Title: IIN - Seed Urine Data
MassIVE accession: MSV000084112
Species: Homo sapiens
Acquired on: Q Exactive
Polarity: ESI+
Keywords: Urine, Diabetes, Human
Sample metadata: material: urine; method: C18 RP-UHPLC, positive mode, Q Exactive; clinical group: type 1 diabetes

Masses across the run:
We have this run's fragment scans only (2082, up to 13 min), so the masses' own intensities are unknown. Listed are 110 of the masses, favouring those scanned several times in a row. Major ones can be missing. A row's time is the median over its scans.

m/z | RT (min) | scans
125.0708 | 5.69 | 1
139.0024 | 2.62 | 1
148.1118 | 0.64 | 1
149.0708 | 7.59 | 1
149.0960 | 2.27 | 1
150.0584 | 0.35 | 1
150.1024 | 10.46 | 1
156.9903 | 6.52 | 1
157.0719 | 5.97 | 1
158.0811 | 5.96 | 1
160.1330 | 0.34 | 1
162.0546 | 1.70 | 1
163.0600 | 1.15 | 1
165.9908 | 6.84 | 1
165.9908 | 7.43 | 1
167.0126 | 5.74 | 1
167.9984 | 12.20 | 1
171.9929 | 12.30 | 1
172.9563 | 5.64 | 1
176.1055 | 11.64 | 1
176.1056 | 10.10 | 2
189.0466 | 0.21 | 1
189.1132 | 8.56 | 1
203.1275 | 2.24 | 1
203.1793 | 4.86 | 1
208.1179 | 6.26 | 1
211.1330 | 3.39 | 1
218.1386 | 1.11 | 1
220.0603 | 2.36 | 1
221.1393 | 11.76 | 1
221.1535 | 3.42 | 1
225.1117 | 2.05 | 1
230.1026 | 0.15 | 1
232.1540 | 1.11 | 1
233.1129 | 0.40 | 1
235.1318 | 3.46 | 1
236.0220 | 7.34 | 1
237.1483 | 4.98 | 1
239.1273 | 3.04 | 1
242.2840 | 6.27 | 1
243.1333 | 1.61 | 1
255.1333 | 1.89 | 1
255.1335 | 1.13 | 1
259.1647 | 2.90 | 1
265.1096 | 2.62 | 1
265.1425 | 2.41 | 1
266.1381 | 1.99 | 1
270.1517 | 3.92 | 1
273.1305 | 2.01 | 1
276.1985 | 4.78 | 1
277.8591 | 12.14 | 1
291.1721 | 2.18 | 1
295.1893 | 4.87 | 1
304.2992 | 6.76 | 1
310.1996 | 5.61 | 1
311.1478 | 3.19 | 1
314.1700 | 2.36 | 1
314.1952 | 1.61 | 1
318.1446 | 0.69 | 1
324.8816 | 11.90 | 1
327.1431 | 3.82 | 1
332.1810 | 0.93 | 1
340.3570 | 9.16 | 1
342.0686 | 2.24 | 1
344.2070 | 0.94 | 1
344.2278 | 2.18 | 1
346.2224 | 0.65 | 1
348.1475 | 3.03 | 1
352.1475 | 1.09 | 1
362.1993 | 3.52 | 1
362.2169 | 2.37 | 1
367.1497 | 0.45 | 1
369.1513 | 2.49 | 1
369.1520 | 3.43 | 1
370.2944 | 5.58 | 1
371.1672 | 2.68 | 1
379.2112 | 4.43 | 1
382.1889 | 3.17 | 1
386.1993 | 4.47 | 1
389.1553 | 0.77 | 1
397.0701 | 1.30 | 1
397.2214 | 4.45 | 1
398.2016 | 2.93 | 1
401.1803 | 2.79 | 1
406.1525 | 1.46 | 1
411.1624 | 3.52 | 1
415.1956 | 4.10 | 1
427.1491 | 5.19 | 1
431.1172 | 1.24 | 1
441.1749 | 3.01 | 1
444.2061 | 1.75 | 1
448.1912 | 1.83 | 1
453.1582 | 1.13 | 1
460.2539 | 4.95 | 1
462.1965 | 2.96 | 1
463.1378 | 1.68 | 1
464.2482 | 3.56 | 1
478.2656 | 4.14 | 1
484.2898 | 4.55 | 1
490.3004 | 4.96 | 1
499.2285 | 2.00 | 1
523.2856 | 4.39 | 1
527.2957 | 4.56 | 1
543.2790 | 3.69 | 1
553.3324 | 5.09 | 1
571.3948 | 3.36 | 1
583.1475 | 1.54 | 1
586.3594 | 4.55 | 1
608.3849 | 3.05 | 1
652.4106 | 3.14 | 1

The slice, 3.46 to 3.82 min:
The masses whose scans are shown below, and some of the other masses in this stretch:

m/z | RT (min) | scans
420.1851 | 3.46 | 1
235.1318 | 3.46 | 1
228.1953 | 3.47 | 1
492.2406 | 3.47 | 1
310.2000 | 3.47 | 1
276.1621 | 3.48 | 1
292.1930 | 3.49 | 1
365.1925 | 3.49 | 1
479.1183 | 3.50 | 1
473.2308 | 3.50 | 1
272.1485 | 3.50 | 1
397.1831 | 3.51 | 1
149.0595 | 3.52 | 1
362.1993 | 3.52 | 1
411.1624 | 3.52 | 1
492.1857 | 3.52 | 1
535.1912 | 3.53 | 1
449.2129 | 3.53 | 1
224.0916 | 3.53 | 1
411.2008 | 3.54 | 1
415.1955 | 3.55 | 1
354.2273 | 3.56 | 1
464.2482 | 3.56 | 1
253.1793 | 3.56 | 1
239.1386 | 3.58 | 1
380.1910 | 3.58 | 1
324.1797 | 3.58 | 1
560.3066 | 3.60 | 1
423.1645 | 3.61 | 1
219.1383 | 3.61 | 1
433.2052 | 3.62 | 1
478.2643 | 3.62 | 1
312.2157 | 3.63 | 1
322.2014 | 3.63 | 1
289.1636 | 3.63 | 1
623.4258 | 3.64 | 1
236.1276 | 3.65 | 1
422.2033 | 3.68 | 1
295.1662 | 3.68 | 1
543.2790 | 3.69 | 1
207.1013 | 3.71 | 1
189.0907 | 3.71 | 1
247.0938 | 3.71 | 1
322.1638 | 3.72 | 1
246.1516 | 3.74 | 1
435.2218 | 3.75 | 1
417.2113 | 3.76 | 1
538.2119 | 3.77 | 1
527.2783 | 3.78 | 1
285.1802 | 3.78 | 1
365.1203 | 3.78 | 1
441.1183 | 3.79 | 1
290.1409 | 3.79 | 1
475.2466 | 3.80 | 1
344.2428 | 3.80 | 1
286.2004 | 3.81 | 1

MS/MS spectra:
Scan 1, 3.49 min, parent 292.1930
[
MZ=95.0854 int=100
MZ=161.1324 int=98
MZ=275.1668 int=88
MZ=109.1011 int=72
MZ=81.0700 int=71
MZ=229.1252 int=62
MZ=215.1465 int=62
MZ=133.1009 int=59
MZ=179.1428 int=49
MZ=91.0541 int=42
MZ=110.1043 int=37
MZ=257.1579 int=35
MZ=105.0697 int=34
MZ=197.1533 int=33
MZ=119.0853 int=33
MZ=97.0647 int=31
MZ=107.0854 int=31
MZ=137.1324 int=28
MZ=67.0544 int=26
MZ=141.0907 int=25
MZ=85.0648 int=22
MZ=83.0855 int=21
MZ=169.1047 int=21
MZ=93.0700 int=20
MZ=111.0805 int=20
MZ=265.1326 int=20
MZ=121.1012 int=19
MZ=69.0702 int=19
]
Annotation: Precursor loses NH3 to 275.1668. Small ions: 91.0541 C7H7+, 85.0648 C5H9O+, 83.0855 C6H11+, 81.0700 C6H9+, 67.0544 C5H7+. Possible markers: 91.0541 (benzyl or tropylium). Candidate ion formulas, none certain: C14H30NO3S+ 0.62. If right, neutral C14H29NO3S, [M+H]+.

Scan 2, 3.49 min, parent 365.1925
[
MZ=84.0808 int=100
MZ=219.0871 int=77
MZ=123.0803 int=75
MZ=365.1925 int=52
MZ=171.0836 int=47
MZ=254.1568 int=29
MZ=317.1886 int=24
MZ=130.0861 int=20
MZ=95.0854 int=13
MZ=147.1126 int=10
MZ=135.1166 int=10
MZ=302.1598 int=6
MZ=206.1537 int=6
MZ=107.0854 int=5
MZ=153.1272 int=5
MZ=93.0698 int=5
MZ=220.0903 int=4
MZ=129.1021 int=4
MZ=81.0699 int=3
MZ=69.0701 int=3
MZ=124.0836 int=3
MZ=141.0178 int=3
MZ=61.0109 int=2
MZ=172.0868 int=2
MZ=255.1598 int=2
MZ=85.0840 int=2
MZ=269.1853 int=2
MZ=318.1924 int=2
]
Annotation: Precursor loses CH4S to 317.1886. Ion C16H33N2O3S2+, likely [M+H]+ of C16H32N2O3S2; structure open. (p = 0.78).
Ranked candidates for C16H32N2O3S2 [M+H]+:
CSCCC(CCCCC(=O)NCCCCC(N)C(=O)O)SC (in silico): 18%
other: 82%

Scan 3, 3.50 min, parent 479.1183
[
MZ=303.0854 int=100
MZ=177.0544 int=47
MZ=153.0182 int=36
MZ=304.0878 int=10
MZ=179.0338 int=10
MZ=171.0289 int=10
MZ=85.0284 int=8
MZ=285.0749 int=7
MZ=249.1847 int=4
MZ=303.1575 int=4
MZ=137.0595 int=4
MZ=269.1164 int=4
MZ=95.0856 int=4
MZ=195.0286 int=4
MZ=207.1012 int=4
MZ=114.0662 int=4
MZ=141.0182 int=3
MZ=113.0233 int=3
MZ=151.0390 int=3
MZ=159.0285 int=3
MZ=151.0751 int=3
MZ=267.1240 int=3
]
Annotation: The ion is C22H23O12+. (p = 1.00)

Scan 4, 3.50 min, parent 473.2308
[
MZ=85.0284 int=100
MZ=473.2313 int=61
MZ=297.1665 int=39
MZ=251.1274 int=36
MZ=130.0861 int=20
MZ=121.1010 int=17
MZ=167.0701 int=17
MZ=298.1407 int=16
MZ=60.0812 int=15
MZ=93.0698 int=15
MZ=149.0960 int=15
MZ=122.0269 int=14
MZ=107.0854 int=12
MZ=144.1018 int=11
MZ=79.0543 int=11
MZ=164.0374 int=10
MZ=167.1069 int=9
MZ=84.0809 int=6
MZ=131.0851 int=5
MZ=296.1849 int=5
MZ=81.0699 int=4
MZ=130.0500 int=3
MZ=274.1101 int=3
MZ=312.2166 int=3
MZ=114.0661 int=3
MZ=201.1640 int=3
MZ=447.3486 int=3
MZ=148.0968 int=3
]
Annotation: Best ion formula, uncertain: C22H37N2O7S+. (p = 0.51).
Ranked candidates for C22H36N2O7S [M+H]+:
CCCC=CC=CC(CC(=O)OC(CC(=O)[O-])C[N+](C)(C)C)SCC(NC(C)=O)C(=O)O (in silico): 11%
other: 89%

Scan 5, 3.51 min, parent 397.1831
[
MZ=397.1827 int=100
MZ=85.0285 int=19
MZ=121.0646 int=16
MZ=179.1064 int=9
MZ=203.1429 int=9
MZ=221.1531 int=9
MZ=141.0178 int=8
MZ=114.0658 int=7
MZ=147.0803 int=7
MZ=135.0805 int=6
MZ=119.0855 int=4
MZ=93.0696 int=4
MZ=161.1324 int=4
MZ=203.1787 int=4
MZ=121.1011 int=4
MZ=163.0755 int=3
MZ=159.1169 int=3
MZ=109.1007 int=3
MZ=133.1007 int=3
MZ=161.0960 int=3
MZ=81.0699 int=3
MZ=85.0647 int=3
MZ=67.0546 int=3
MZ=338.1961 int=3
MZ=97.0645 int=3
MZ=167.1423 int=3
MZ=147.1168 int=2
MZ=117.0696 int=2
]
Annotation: Small ions: 135.0805 C9H11O+, 121.0646 C8H9O+, 119.0855 C9H11+, 114.0658 C4H8N3O+, 85.0285 C4H5O2+. Candidate ion formulas, none certain: C18H30NaO8+ 0.28.

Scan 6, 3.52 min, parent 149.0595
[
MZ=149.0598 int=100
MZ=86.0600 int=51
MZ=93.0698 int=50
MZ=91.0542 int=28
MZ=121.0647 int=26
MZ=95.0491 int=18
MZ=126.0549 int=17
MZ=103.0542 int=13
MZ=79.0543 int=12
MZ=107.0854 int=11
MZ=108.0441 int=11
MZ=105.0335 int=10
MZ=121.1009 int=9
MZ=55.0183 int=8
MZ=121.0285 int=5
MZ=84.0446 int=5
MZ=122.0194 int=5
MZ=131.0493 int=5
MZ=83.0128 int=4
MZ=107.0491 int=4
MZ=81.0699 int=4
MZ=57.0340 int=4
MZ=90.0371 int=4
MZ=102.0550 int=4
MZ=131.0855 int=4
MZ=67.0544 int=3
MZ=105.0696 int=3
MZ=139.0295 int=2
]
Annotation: Precursor loses CO to 121.0647, C2H4 to 121.0285, CH2O2 to 103.0542. The ion is C9H9O2+. (p = 0.99)

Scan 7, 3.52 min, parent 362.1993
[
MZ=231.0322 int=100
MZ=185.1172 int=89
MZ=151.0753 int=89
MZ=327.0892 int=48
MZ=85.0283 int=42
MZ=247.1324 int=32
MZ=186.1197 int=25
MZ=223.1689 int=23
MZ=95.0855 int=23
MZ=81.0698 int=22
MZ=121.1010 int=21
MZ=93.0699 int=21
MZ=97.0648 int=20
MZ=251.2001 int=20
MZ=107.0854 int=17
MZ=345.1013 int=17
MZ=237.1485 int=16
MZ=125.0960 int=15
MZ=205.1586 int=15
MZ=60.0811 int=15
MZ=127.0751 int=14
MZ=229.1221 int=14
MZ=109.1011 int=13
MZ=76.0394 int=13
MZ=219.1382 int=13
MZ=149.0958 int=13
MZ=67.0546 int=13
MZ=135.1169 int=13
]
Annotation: Ion C17H32NO5S+, likely [M+H]+ of C17H31NO5S; structure open. This scan alone may not settle the call. (p = 0.82)

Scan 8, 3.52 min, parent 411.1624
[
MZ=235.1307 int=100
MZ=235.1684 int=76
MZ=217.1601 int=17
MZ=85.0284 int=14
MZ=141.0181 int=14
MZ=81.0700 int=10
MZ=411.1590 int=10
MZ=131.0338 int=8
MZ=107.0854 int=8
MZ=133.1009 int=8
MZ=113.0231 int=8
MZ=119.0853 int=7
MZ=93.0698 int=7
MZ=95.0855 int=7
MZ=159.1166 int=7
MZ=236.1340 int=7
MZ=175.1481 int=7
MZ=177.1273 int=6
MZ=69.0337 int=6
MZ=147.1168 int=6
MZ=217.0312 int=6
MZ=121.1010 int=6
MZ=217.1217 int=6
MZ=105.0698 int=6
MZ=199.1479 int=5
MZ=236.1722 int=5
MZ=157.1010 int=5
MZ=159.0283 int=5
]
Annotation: Precursor loses C6H8O6 to 235.1307. Ion C18H28NaO9+, likely [M+Na]+ of C18H28O9; structure open. (p = 0.89)

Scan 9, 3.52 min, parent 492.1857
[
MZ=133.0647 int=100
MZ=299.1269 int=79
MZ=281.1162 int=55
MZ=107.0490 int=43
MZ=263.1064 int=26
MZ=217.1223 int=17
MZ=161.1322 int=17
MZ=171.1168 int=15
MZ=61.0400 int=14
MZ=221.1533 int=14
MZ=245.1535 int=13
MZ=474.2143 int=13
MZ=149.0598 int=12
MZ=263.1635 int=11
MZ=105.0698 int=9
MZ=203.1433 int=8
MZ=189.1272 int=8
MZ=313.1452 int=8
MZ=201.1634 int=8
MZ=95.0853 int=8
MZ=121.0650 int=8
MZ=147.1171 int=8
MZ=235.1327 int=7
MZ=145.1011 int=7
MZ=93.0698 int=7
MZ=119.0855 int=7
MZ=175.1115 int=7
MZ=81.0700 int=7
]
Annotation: Ion C24H30NO10+, likely [M+NH4]+ of C24H26O10; structure open. (p = 0.97).
Ranked candidates for C24H26O10 [M+NH4]+:
Enterolactone 3''-glucuronide, O=C1OCC(Cc2cccc(OC3OC(C(=O)O)C(O)C(O)C3O)c2)C1Cc1cccc(O)c1: 7%
Enterolactone 3'-glucuronide, O=C1OCC(Cc2cccc(O)c2)C1Cc1cccc(OC2OC(C(=O)O)C(O)C(O)C2O)c1: 7%
other: 86%

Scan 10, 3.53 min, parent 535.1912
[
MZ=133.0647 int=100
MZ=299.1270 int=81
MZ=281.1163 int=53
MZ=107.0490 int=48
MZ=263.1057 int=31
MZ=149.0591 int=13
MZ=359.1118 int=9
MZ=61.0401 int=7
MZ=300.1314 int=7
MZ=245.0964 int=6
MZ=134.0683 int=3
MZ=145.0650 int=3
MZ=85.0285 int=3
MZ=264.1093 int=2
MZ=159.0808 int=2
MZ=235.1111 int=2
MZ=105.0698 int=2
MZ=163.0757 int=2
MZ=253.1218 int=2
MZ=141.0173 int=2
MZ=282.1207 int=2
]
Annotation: Small ions: 107.0490 C7H7O+. Candidate ion formulas, none certain: C25H31N2O11+ 0.52.

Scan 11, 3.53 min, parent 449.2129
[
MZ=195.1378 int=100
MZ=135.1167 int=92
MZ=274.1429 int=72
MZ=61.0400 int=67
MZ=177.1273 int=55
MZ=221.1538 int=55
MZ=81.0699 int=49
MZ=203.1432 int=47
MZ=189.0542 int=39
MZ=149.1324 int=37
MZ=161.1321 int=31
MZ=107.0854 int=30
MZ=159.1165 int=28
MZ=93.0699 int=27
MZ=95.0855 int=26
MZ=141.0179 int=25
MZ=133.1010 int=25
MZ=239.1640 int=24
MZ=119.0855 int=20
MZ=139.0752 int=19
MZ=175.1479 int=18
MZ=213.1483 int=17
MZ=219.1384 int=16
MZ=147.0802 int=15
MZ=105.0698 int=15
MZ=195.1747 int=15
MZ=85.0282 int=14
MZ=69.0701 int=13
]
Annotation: Small ions: 161.1321 C12H17+, 149.1324 C11H17+, 135.1167 C10H15+, 107.0854 C8H11+, 81.0699 C6H9+. Candidate ion formulas, none certain: C19H33N2O10+ 0.64.

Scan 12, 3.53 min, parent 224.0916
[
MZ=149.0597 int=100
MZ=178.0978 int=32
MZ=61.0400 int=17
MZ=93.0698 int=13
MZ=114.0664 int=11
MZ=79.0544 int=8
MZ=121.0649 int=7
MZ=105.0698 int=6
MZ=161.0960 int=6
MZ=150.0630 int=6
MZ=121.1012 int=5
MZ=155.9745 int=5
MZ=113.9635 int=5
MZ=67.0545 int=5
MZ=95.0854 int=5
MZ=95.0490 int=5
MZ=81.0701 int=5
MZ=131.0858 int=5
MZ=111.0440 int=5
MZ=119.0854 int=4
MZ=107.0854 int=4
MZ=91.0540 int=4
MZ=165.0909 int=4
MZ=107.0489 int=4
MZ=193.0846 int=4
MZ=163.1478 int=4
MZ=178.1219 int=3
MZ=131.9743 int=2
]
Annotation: The ion is C11H14NO4+. (p = 0.93)

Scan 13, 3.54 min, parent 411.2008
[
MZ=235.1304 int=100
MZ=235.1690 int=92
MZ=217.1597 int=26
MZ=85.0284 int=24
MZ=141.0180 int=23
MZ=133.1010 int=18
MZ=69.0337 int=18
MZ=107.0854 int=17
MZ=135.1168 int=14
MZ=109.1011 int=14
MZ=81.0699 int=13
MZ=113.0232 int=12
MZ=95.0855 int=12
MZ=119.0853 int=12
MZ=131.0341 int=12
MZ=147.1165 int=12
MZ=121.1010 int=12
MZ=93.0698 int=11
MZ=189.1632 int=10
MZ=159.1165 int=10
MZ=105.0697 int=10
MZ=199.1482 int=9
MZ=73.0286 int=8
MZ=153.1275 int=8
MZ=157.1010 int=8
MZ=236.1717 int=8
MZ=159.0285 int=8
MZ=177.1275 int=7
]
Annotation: Precursor loses C6H8O6 to 235.1690. Ion C21H31O8+, likely [M+H]+ of C21H30O8; structure open. (p = 0.75).
Ranked candidates for C21H30O8 [M+H]+:
AR-1C4972, CC1CCC2C(C(=O)OC3OC(C(=O)O)C(O)C(O)C3O)=CC3CC(C)(C)CC132: 26%
other: 74%

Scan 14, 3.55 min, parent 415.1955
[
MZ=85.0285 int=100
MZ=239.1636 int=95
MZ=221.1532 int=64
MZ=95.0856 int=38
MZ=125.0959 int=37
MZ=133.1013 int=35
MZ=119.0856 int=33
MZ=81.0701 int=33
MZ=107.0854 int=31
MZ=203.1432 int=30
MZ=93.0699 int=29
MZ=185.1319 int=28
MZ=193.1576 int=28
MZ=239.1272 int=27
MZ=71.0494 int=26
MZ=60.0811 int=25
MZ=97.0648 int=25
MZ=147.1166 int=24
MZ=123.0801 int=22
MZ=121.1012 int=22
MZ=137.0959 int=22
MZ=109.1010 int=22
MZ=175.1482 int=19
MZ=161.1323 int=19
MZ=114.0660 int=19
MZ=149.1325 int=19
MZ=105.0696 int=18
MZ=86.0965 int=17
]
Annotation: Precursor loses C6H8O6 to 239.1636. Small ions: 133.1013 C10H13+, 125.0959 C8H13O+, 119.0856 C9H11+, 95.0856 C7H11+, 85.0285 C4H5O2+. Possible markers: 85.0285 (the acylcarnitine marker).

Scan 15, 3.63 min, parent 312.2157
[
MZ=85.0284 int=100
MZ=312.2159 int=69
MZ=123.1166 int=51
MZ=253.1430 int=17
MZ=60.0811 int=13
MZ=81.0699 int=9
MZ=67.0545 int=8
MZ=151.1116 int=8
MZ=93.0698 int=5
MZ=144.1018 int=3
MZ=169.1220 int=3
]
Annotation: Lipid: CAR 10:2 (C17H29NO4, [M+H]+).

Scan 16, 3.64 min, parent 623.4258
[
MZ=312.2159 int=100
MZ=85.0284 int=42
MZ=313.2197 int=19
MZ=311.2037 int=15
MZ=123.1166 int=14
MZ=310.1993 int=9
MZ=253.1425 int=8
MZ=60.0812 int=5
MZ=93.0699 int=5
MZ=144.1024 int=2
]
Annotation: Appears at about the same time as scan 15, and the two masses fit one molecule, C17H29NO4, as [M+H]+ there and [2M+H]+ here. So this ion is probably C34H59N2O8+.

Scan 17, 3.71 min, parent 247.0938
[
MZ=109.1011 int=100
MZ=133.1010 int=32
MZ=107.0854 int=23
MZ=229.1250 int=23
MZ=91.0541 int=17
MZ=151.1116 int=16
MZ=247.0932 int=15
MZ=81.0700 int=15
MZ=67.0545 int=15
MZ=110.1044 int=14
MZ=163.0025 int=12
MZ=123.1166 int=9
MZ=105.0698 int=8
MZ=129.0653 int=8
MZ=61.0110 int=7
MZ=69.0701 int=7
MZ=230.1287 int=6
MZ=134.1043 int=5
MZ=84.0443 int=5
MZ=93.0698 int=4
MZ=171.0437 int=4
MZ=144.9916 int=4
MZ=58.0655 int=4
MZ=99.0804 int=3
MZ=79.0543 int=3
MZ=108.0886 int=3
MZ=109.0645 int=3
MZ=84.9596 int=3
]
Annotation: Ion C12H16NaO4+, likely [M+Na]+ of C12H16O4; structure open. This ion alone may not settle the call. (p = 0.90)

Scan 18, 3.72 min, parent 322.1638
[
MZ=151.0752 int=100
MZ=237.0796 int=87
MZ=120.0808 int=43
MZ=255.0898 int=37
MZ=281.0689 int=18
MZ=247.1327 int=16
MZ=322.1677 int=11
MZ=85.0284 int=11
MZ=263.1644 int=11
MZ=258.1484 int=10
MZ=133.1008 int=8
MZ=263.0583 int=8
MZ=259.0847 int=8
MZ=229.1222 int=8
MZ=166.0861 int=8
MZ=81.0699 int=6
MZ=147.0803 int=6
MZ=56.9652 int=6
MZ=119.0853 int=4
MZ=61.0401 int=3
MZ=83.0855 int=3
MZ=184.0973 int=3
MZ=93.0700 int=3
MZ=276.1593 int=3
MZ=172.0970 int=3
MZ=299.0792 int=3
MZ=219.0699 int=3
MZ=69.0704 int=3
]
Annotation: Ion C17H24NO5+, likely [M+H]+ of C17H23NO5; structure open. (p = 0.95).
Ranked candidates for C17H23NO5 [M+H]+:
Cc1c(O)cc2c(c1C)OC(C)(CCC(=O)NCC(=O)O)CC2 (in silico): 18%
other: 82%

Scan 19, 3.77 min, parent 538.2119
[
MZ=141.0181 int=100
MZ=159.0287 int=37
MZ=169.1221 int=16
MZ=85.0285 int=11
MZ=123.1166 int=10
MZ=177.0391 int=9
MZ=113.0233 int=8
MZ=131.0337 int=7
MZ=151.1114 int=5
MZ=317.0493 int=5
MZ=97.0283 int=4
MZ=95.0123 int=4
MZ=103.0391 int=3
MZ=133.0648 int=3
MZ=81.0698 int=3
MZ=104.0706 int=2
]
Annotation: Ion C22H36NO14+, likely [M+NH4]+ of C22H32O14; structure open. (p = 0.99)

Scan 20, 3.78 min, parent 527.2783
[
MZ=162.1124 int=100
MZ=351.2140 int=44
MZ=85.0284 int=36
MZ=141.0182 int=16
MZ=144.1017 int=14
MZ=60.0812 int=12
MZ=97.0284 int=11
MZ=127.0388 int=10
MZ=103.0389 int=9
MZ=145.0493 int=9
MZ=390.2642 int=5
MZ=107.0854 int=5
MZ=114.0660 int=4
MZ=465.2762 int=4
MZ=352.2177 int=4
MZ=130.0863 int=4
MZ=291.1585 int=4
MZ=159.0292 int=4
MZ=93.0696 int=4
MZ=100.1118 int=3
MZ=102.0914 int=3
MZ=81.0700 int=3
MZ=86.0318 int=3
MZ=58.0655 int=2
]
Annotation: Small ions: 162.1124 C7H16NO3+, 144.1017 C7H14NO2+, 141.0182 C6H5O4+, 85.0284 C4H5O2+, 60.0812 C3H10N+. Possible markers: 85.0284 (the acylcarnitine marker). Candidate ion formulas, none certain: C26H43N2O7S+ 0.65.

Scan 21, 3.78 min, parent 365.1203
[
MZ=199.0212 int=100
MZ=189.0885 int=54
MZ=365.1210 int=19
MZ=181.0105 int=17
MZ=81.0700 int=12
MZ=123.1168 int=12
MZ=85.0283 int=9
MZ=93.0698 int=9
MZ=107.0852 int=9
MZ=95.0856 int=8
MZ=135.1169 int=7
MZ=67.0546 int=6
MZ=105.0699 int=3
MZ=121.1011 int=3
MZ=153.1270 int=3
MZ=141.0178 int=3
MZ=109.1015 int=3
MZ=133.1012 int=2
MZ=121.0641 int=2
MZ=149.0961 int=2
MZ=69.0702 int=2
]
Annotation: Ion C16H22NaO8+, likely [M+Na]+ of C16H22O8; structure open. (p = 0.98)

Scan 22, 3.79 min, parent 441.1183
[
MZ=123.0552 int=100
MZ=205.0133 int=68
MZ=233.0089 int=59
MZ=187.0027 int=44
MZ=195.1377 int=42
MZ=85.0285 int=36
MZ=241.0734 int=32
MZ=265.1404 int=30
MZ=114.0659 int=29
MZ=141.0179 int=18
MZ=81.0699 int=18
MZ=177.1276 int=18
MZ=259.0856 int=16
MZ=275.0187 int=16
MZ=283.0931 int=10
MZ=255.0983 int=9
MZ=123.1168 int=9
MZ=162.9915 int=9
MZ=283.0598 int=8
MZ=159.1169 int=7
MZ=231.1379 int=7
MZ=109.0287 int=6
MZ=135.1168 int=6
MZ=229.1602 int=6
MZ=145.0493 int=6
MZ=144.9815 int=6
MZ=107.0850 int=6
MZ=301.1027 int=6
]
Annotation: Small ions: 123.1168 C9H15+, 123.0552 C6H7N2O+, 114.0659 C4H8N3O+, 85.0285 C4H5O2+, 81.0699 C6H9+. Candidate ion formulas, none certain: C16H21N6O7S+ 0.11.

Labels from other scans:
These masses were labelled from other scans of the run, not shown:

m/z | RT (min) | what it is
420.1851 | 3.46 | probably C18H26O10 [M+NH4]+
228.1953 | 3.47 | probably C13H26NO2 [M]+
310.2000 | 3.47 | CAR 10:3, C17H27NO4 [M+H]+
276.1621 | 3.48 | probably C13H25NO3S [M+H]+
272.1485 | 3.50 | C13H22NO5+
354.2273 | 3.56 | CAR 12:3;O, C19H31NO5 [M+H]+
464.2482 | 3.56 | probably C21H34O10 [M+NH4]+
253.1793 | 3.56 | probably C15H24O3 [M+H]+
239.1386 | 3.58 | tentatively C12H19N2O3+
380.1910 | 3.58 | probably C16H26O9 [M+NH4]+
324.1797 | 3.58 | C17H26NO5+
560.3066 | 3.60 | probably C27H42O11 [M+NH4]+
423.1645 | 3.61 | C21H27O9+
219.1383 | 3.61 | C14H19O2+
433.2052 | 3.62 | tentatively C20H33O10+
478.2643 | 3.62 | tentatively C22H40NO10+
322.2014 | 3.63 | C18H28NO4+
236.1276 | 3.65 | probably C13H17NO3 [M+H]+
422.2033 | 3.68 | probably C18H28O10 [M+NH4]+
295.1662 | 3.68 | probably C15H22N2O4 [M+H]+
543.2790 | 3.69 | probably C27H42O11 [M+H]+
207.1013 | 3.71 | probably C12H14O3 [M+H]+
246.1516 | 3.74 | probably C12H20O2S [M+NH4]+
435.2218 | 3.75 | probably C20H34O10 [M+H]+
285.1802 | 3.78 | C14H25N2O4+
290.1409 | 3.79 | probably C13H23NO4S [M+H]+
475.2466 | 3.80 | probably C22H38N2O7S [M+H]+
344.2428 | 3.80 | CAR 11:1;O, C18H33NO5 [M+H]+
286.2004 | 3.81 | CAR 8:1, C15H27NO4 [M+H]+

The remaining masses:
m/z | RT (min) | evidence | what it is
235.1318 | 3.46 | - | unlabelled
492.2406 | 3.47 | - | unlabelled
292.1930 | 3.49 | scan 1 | unlabelled
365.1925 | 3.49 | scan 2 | probably C16H32N2O3S2 [M+H]+
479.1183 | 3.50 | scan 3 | C22H23O12+
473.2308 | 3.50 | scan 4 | tentatively C22H37N2O7S+
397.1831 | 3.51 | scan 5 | unlabelled
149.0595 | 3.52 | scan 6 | C9H9O2+
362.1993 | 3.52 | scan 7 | probably C17H31NO5S [M+H]+
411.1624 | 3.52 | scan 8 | probably C18H28O9 [M+Na]+
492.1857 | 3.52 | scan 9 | probably C24H26O10 [M+NH4]+
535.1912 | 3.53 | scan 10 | unlabelled
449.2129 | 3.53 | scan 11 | unlabelled
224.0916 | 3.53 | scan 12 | C11H14NO4+
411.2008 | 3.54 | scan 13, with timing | probably [M+H-2H2O]+ of the molecule that gives 464.2482 (C21H34O10)
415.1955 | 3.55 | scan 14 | unlabelled
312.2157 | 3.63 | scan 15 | CAR 10:2, C17H29NO4 [M+H]+
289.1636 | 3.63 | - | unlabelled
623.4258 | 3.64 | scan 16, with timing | probably [2M+H]+ of the molecule that gives 312.2157 (CAR 10:2)
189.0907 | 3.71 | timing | probably [M+H-H2O]+ of the molecule that gives 207.1013 (C12H14O3)
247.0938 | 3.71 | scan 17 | probably C12H16O4 [M+Na]+
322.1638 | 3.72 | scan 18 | probably C17H23NO5 [M+H]+
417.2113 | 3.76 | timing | probably [M+H-H2O]+ of the molecule that gives 435.2218 (C20H34O10)
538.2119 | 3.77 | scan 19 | probably C22H32O14 [M+NH4]+
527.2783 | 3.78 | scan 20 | unlabelled
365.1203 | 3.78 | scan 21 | probably C16H22O8 [M+Na]+
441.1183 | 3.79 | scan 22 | unlabelled

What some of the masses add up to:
- At 3.56 min, 2 masses probably come from one molecule, C21H34O10: 464.2482 [M+NH4]+ and 411.2008 [M+H-2H2O]+.
- At 3.63 min, 2 masses probably come from one molecule, CAR 10:2 (C17H29NO4): 312.2157 [M+H]+ and 623.4258 [2M+H]+.
- At 3.71 min, 2 masses probably come from one molecule, C12H14O3: 207.1013 [M+H]+ and 189.0907 [M+H-H2O]+.
- At 3.75 min, 2 masses probably come from one molecule, C20H34O10: 435.2218 [M+H]+ and 417.2113 [M+H-H2O]+.